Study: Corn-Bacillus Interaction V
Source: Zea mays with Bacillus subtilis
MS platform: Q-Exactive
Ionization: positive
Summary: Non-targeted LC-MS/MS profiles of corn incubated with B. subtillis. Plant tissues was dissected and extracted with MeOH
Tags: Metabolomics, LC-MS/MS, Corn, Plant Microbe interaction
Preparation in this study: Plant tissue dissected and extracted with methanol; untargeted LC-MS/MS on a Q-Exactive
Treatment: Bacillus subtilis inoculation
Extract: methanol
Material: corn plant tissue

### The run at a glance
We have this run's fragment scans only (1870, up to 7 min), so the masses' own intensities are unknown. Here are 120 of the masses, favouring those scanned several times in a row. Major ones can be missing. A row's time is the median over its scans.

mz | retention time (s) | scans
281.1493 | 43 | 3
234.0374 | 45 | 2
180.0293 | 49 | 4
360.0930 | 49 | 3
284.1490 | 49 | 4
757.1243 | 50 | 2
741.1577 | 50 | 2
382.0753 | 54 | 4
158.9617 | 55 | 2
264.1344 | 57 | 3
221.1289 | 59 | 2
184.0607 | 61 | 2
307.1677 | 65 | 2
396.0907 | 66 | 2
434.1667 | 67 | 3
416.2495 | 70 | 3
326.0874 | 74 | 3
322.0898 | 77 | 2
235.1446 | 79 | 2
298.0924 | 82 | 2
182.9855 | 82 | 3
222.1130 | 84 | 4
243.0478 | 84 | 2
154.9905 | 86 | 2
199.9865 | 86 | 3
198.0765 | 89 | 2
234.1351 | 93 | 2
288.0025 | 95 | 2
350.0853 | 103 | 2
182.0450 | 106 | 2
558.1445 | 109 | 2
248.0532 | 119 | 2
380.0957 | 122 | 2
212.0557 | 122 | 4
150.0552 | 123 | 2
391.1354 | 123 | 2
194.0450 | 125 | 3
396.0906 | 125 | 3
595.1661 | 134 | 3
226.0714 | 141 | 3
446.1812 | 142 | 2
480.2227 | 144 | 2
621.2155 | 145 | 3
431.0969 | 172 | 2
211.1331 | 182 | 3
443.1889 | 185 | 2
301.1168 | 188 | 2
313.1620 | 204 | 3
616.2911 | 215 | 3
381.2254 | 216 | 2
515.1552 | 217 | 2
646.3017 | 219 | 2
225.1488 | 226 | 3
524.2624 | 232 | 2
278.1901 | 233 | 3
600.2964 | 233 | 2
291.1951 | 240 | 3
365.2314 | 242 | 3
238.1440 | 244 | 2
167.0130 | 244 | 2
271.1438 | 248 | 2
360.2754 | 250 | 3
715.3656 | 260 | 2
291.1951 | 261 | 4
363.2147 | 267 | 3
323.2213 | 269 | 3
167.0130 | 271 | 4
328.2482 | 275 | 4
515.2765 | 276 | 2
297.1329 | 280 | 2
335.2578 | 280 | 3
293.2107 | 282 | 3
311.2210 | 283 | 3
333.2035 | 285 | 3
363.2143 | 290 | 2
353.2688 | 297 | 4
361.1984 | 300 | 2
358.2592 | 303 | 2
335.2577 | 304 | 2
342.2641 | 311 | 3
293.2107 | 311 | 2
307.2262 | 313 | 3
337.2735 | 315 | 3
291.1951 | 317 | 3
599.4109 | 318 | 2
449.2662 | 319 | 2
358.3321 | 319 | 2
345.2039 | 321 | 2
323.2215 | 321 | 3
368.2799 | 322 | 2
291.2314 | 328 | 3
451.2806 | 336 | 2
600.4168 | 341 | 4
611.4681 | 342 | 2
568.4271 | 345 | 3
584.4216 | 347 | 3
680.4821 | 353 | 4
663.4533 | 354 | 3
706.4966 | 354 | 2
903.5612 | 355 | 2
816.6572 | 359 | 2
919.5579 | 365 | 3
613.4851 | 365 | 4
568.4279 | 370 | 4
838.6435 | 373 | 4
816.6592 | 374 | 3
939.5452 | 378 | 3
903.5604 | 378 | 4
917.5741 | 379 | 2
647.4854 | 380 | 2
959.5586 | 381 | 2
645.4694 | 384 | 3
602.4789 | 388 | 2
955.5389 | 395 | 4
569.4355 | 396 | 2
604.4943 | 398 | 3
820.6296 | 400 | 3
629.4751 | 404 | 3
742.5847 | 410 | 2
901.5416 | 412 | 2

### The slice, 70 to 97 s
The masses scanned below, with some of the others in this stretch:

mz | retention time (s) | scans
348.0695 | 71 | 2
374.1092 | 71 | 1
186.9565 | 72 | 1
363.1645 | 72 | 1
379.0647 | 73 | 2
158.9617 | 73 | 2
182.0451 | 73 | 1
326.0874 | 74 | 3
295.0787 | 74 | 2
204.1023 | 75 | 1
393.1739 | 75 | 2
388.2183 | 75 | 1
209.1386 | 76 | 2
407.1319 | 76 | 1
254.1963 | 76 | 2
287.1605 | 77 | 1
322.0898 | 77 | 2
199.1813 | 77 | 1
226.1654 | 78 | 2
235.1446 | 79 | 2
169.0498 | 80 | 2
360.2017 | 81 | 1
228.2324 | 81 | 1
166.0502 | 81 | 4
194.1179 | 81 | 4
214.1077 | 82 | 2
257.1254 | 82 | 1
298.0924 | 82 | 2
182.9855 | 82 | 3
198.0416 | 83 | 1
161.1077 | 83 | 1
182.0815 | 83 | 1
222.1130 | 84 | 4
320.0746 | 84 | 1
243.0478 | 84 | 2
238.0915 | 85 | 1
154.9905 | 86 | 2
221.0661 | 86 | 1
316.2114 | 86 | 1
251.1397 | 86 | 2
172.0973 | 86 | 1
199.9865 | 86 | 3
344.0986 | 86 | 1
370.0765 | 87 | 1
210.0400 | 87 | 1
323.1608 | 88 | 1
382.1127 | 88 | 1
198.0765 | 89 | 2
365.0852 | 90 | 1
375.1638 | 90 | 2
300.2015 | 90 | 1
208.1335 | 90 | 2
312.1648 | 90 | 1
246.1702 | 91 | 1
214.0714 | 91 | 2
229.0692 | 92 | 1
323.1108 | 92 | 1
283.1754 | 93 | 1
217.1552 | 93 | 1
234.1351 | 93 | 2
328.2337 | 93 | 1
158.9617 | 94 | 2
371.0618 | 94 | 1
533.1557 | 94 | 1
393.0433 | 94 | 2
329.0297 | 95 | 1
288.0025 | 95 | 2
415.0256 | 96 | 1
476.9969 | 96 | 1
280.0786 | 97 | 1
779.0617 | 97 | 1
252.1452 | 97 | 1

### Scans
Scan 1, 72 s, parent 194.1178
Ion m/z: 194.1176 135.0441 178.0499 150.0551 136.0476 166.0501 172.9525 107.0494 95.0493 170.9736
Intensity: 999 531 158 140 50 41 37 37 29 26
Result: Assigned ions: 150.0551 C8H8NO2+, 135.0441 C8H7O2+, 107.0494 C7H7O+, 95.0493 C6H7O+. Ion formula C11H16NO2+; adduct and structure open. Confidence 0.98.

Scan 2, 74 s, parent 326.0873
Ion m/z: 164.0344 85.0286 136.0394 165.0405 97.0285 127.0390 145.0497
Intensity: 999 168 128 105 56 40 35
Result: Ion C14H16NO8+, likely [M+H]+ of C14H15NO8; structure open. Confidence 0.94.
Ranked candidates:
0.06 DIBOA + O-Hex, O=C1C(OC2OC(CO)C(O)C(O)C2O)Oc2ccccc2N1O as [M+H-H2O]+
0.04 O=C1Nc2c(OC3OC(CO)C(O)C(O)C3O)cccc2C1=O as [M+H]+ (in silico)
0.03 O=C1Nc2ccc(OC3OC(CO)C(O)C(O)C3O)cc2C1=O as [M+H]+ (in silico)
0.87 other

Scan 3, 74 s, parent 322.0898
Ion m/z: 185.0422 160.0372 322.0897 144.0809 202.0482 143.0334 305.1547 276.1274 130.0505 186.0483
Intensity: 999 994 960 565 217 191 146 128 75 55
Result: Assigned product ions: 202.0482 C9H9NNaO3+, 185.0422 C6H10NaO5+, 160.0372 C7H7NNaO2+, 144.0809 C10H10N+. Ion C13H17NNaO7+, likely [M+Na]+ of C13H17NO7; structure open. Confidence 0.95.
Ranked candidates for C13H17NO7 [M+Na]+:
0.36 anthraniloyl-O-glucose, Nc1ccccc1C(=O)OC1OC(CO)C(O)C(O)C1O
0.07 O=C(O)c1ccccc1NC1OC(CO)C(O)C(O)C1O
0.57 other

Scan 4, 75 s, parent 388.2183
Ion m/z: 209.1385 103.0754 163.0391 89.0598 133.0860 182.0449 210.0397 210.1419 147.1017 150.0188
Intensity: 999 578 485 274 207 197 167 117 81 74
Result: Assigned product ions: 209.1385 C9H21O5+, 182.0449 C8H8NO4+, 163.0391 C9H7O3+, 133.0860 C6H13O3+, 103.0754 C5H11O2+, 89.0598 C4H9O2+. Ion C15H34NO10+, likely [M+NH4]+ of C15H30O10; structure open. Confidence 1.00. Class: Organooxygen compounds.
Ranked candidates for C15H30O10 [M+NH4]+:
0.22 COCCOCCOCCOCCOC1OC(CO)C(O)C(O)C1O (in silico)
0.78 other

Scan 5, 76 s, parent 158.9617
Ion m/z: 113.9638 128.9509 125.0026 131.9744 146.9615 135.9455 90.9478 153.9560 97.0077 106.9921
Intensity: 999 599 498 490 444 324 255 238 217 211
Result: Likely salt cluster ion. Confidence 0.80.

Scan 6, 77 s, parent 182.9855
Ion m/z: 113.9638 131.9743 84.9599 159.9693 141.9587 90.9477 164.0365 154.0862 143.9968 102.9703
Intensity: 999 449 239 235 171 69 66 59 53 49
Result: Likely inorganic or metal-containing ion. Confidence 0.80.

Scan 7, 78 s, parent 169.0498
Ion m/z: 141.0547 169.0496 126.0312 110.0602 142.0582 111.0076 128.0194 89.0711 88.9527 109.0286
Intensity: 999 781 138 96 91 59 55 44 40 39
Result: Ion C8H9O4+, likely [M+H]+ of C8H8O4; structure open. Confidence 0.98. Class: Organooxygen compounds.

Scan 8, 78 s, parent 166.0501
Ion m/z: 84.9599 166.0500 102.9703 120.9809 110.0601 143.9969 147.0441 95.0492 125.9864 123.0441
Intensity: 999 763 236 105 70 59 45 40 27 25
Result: Ion formula probably C8H8NO3+. Possibly formed in the source. Much of the strong signal is not assigned to this ion.

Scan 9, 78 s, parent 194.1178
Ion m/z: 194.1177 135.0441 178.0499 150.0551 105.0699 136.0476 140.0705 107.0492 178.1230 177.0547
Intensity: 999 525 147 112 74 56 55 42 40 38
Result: Ion formula C11H16NO2+; adduct and structure open. Confidence 0.98.

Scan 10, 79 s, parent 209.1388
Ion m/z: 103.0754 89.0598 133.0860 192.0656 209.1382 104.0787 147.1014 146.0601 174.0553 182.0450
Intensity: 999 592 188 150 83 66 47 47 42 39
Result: Tentatively COCCOCCOCCOCCO (C9H20O5, [M+H]+). Confidence 0.68. Class: Organooxygen compounds.
Ranked candidates for C9H20O5 [M+H]+:
0.68 COCCOCCOCCOCCO
0.32 other

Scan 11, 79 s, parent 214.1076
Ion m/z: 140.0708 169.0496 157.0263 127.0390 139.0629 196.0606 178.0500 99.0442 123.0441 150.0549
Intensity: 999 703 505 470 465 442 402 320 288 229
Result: Ion formula C10H16NO4+; adduct and structure open. Confidence 0.90.

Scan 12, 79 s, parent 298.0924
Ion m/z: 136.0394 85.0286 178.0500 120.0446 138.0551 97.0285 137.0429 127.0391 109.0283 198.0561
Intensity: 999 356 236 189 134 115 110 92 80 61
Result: Assigned ions: 136.0394 C7H6NO2+, 85.0286 C4H5O2+. Ion C13H16NO7+, likely [M+H]+ of C13H15NO7; structure open. Confidence 0.75.
Ranked candidates for C13H15NO7 [M+H]+:
0.30 O=c1oc2ccccc2n1C1OC(CO)C(O)C(O)C1O
0.25 O=C1OC2C(O)C(O)C(CO)OC2N1c1ccccc1O
0.45 other

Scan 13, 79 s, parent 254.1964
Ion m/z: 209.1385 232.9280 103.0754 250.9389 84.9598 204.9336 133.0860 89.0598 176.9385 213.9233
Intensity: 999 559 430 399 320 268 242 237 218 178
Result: Ion formula probably C11H28NO5+. A better scan would help confirm this. Much of the strong signal is not assigned to this ion.

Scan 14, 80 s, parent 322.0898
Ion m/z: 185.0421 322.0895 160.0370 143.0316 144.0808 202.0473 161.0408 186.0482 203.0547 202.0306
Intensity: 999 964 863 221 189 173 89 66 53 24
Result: Ion C13H17NNaO7+, likely [M+Na]+ of C13H17NO7; structure open. Confidence 0.98.
Ranked candidates for C13H17NO7 [M+Na]+:
0.36 anthraniloyl-O-glucose, Nc1ccccc1C(=O)OC1OC(CO)C(O)C(O)C1O
0.07 O=C(O)c1ccccc1NC1OC(CO)C(O)C(O)C1O
0.57 other

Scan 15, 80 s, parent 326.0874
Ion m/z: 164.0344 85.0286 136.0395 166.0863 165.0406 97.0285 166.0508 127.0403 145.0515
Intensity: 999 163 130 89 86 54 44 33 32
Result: Ion formula C14H16NO8+; adduct and structure open. Confidence 1.00.

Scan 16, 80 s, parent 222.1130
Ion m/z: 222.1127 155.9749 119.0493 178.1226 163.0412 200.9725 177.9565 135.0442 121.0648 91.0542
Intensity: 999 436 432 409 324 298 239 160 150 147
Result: Ion formula C12H16NO3+; adduct and structure open.

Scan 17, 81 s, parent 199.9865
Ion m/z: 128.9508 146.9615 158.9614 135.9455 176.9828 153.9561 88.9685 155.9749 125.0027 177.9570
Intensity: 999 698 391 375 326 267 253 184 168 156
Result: Likely inorganic or metal-containing ion. Confidence 0.80.

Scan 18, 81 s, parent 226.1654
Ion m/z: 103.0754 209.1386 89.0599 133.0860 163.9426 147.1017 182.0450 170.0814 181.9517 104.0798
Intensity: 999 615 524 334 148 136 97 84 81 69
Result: Comes out with scan 10, and the two masses fit one molecule, C9H20O5, as [M+H]+ there and [M+NH4]+ here. Likely COCCOCCOCCOCCO (C9H20O5, [M+NH4]+). Confidence 0.79. Class: Organooxygen compounds.
Ranked candidates for C9H20O5 [M+NH4]+:
0.79 COCCOCCOCCOCCO
0.21 other

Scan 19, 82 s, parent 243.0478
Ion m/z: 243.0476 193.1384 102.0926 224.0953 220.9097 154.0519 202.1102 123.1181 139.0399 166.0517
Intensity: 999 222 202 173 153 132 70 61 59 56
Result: Ion formula probably C8H12NaO7+. This ion alone may not settle the call.

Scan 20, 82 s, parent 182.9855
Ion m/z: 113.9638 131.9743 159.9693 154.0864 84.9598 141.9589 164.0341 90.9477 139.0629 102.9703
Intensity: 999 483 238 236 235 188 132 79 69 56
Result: Likely inorganic or metal-containing ion. Confidence 0.80.

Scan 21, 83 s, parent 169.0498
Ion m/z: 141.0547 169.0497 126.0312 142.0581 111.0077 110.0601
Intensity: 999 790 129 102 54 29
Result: Assigned product ions: 141.0547 C7H9O3+, 111.0077 C5H3O3+. Ion C8H9O4+, likely [M+H]+ of C8H8O4; structure open. Confidence 0.99. Class: Organooxygen compounds.

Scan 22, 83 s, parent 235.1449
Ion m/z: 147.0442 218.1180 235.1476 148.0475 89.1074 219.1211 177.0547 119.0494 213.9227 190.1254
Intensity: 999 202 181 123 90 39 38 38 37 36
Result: Tentative: Coumaroyl putrescin (C13H18N2O2, [M+H]+), NCCCCNC(=O)C=Cc1ccc(O)cc1, or a close isomer. Class: Phenylpropanoids and polyketides > Cinnamic acids and derivatives.

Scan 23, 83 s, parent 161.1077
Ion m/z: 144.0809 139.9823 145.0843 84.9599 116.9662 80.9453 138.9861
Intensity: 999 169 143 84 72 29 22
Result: Ion C10H13N2+, likely [M+H]+ of C10H12N2; structure open. Confidence 0.98. Class: Indoles and derivatives.
Ranked candidates for C10H12N2 [M+H]+:
0.38 Tryptamine, NCCc1c[nH]c2ccccc12
0.03 1-(1H-indol-3-yl)ethanamine, CC(N)c1c[nH]c2ccccc12
0.59 other

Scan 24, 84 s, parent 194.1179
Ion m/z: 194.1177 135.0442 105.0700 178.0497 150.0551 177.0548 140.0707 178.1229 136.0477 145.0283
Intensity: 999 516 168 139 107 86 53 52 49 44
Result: Ion formula C11H16NO2+; adduct and structure open. Confidence 0.98.

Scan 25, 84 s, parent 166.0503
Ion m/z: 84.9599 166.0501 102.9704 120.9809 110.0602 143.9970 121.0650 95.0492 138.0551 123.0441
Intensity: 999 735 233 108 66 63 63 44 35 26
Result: Likely calcium adduct ion: CaC2H12N3O3+. Confidence 0.59.

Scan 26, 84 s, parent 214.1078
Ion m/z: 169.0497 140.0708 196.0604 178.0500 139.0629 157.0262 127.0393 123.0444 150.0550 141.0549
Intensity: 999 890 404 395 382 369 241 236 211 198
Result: Ion formula C10H16NO4+; adduct and structure open. Confidence 0.90.

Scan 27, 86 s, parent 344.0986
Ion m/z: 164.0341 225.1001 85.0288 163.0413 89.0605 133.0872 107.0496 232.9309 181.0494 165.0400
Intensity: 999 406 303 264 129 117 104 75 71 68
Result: Assigned ions: 181.0494 C9H9O4+, 164.0341 C8H6NO3+, 107.0496 C7H7O+, 89.0605 C4H9O2+, 85.0288 C4H5O2+. Ion C14H18NO9+, likely [M+H]+ of C14H17NO9; structure open. Confidence 0.99.
Ranked candidates for C14H17NO9 [M+H]+:
0.07 DIBOA + O-Hex, O=C1C(OC2OC(CO)C(O)C(O)C2O)Oc2ccccc2N1O
0.04 O=C1C(OC2OC(CO)C(O)C(O)C2O)c2ccccc2ON1O
0.89 other

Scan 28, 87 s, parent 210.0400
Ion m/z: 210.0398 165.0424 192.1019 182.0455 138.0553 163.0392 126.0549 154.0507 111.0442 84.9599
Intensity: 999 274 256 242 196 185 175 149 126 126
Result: Ion formula C9H8NO5+; adduct and structure open. A better scan would help confirm this.

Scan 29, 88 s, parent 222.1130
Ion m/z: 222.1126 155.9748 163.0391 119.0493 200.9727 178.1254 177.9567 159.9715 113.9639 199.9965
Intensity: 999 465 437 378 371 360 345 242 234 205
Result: Assigned ions: 163.0391 C9H7O3+, 119.0493 C8H7O+. Ion formula C12H16NO3+; adduct and structure open.

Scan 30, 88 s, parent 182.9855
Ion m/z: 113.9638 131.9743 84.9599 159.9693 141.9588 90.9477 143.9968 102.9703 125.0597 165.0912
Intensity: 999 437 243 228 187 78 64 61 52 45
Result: Likely inorganic or metal-containing ion. Confidence 0.80.

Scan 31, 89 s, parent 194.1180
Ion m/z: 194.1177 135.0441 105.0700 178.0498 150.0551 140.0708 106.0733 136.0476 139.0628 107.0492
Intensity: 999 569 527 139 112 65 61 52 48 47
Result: Ion formula C11H16NO2+; adduct and structure open. Confidence 0.98.

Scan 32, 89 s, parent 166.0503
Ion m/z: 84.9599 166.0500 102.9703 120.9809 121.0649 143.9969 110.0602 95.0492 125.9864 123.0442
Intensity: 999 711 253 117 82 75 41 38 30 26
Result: Likely calcium adduct ion: CaC2H12N3O3+. Confidence 0.59.

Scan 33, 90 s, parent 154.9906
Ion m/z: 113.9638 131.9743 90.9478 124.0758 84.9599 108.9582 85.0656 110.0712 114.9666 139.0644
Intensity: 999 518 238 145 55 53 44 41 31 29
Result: Likely inorganic or metal-containing ion. Confidence 0.80.

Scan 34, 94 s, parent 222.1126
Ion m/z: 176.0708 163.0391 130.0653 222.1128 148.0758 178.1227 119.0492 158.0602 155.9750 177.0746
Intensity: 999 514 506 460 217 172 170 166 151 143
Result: Ion formula C12H16NO3+; adduct and structure open. Confidence 0.97.

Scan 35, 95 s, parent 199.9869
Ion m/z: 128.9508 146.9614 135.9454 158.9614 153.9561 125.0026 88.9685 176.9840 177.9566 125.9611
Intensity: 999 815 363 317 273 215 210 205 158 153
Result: Likely inorganic or metal-containing ion. Confidence 0.80.

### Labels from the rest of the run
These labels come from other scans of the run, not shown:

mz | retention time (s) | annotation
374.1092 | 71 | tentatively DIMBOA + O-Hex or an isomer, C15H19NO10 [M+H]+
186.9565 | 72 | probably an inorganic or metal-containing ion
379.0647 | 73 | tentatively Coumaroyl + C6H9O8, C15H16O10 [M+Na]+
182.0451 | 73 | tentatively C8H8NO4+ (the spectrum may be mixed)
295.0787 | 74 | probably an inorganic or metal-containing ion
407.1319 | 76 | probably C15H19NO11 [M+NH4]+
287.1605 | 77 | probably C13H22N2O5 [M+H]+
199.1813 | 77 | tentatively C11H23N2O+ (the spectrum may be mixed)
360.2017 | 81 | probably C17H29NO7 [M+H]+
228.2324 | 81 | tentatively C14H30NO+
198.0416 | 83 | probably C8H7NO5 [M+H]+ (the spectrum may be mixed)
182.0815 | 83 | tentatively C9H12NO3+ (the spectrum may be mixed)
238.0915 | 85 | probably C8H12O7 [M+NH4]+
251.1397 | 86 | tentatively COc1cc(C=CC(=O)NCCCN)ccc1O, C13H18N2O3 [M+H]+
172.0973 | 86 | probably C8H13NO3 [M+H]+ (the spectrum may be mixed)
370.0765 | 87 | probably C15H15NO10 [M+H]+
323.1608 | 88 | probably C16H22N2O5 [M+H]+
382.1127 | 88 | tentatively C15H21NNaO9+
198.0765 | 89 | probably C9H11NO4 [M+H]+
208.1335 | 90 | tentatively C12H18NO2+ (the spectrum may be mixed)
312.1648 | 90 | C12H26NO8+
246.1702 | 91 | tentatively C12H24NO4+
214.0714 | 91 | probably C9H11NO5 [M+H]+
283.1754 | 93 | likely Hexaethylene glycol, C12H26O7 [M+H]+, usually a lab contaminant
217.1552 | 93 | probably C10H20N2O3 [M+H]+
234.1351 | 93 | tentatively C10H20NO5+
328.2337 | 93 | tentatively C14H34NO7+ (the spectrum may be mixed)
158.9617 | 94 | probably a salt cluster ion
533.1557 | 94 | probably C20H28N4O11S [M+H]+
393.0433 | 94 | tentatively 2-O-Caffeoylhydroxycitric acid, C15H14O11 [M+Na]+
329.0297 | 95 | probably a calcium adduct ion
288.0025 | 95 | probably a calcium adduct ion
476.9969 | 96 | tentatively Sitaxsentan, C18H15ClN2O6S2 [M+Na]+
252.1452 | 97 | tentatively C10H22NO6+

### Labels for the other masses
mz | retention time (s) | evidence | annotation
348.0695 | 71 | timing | probably [M+Na]+ of the molecule that gives 326.0874 (C14H15NO8)
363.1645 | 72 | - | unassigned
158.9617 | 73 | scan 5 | probably a salt cluster ion
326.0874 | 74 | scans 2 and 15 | probably C14H15NO8 [M+H]+
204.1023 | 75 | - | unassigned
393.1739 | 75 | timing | probably [M+Na]+ of the molecule that gives 388.2183 (C15H30O10)
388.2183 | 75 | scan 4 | probably C15H30O10 [M+NH4]+
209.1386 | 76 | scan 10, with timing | probably [M+H]+ of the molecule that gives 226.1654 (likely COCCOCCOCCOCCO), usually a lab contaminant
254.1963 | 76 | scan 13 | tentatively C11H28NO5+ (the spectrum may be mixed)
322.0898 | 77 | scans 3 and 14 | probably C13H17NO7 [M+Na]+
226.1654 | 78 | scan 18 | likely COCCOCCOCCOCCO, C9H20O5 [M+NH4]+, usually a lab contaminant
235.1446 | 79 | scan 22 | tentatively Coumaroyl putrescin or an isomer, C13H18N2O2 [M+H]+
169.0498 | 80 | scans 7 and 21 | probably C8H8O4 [M+H]+
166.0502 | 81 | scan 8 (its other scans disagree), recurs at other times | tentatively C8H8NO3+ (the spectrum may be mixed) (perhaps background, or a peak's tail)
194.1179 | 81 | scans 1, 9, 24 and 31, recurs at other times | C11H16NO2+ (perhaps background, or a peak's tail)
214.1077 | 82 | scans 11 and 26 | C10H16NO4+
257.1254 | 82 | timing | probably [M+Na]+ of the molecule that gives 235.1446 (tentatively Coumaroyl putrescin or an isomer)
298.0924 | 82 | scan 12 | probably C13H15NO7 [M+H]+
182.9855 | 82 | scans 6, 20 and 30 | probably an inorganic or metal-containing ion
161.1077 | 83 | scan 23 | probably C10H12N2 [M+H]+
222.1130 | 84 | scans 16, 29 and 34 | probably C12H16NO3+
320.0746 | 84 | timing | probably [M+Na]+ of the molecule that gives 298.0924 (C13H15NO7)
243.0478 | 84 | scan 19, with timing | probably [M+Na]+ of the molecule that gives 238.0915 (C8H12O7)
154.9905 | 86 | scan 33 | probably an inorganic or metal-containing ion
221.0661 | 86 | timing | probably [M+H]+ of the molecule that gives 238.0915 (C8H12O7)
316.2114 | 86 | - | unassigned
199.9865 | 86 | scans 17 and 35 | probably an inorganic or metal-containing ion
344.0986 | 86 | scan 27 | probably C14H17NO9 [M+H]+
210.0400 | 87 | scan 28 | probably C9H8NO5+
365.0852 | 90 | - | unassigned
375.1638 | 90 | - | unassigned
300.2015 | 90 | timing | probably [M+NH4]+ of the molecule that gives 283.1754 (likely Hexaethylene glycol), usually a lab contaminant
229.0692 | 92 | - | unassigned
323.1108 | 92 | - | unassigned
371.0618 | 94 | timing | probably [M+H]+ of the molecule that gives 393.0433 (tentatively 2-O-Caffeoylhydroxycitric acid)
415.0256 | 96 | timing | probably [M+2Na-H]+ of the molecule that gives 393.0433 (tentatively 2-O-Caffeoylhydroxycitric acid)
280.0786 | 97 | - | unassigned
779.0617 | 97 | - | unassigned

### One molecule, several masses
- At 74 s, 2 masses probably come from one molecule, C14H15NO8: 326.0874 [M+H]+ and 348.0695 [M+Na]+.
- At 75 s, 2 masses probably come from one molecule, C15H30O10: 388.2183 [M+NH4]+ and 393.1739 [M+Na]+.
- At 78 s, 2 masses probably come from one molecule, likely COCCOCCOCCOCCO (C9H20O5), usually a lab contaminant: 226.1654 [M+NH4]+ and 209.1386 [M+H]+.
- At 79 s, 2 masses probably come from one molecule, tentatively Coumaroyl putrescin or an isomer (C13H18N2O2): 235.1446 [M+H]+ and 257.1254 [M+Na]+.
- At 82 s, 2 masses probably come from one molecule, C13H15NO7: 298.0924 [M+H]+ and 320.0746 [M+Na]+.
- At 85 s, 3 masses probably come from one molecule, C8H12O7: 238.0915 [M+NH4]+, 221.0661 [M+H]+ and 243.0478 [M+Na]+.
- At 93 s, 2 masses probably come from one molecule, likely Hexaethylene glycol (C12H26O7), usually a lab contaminant: 283.1754 [M+H]+ and 300.2015 [M+NH4]+.
- At 94 s, 3 masses probably come from one molecule, tentatively 2-O-Caffeoylhydroxycitric acid (C15H14O11): 393.0433 [M+Na]+, 371.0618 [M+H]+ and 415.0256 [M+2Na-H]+.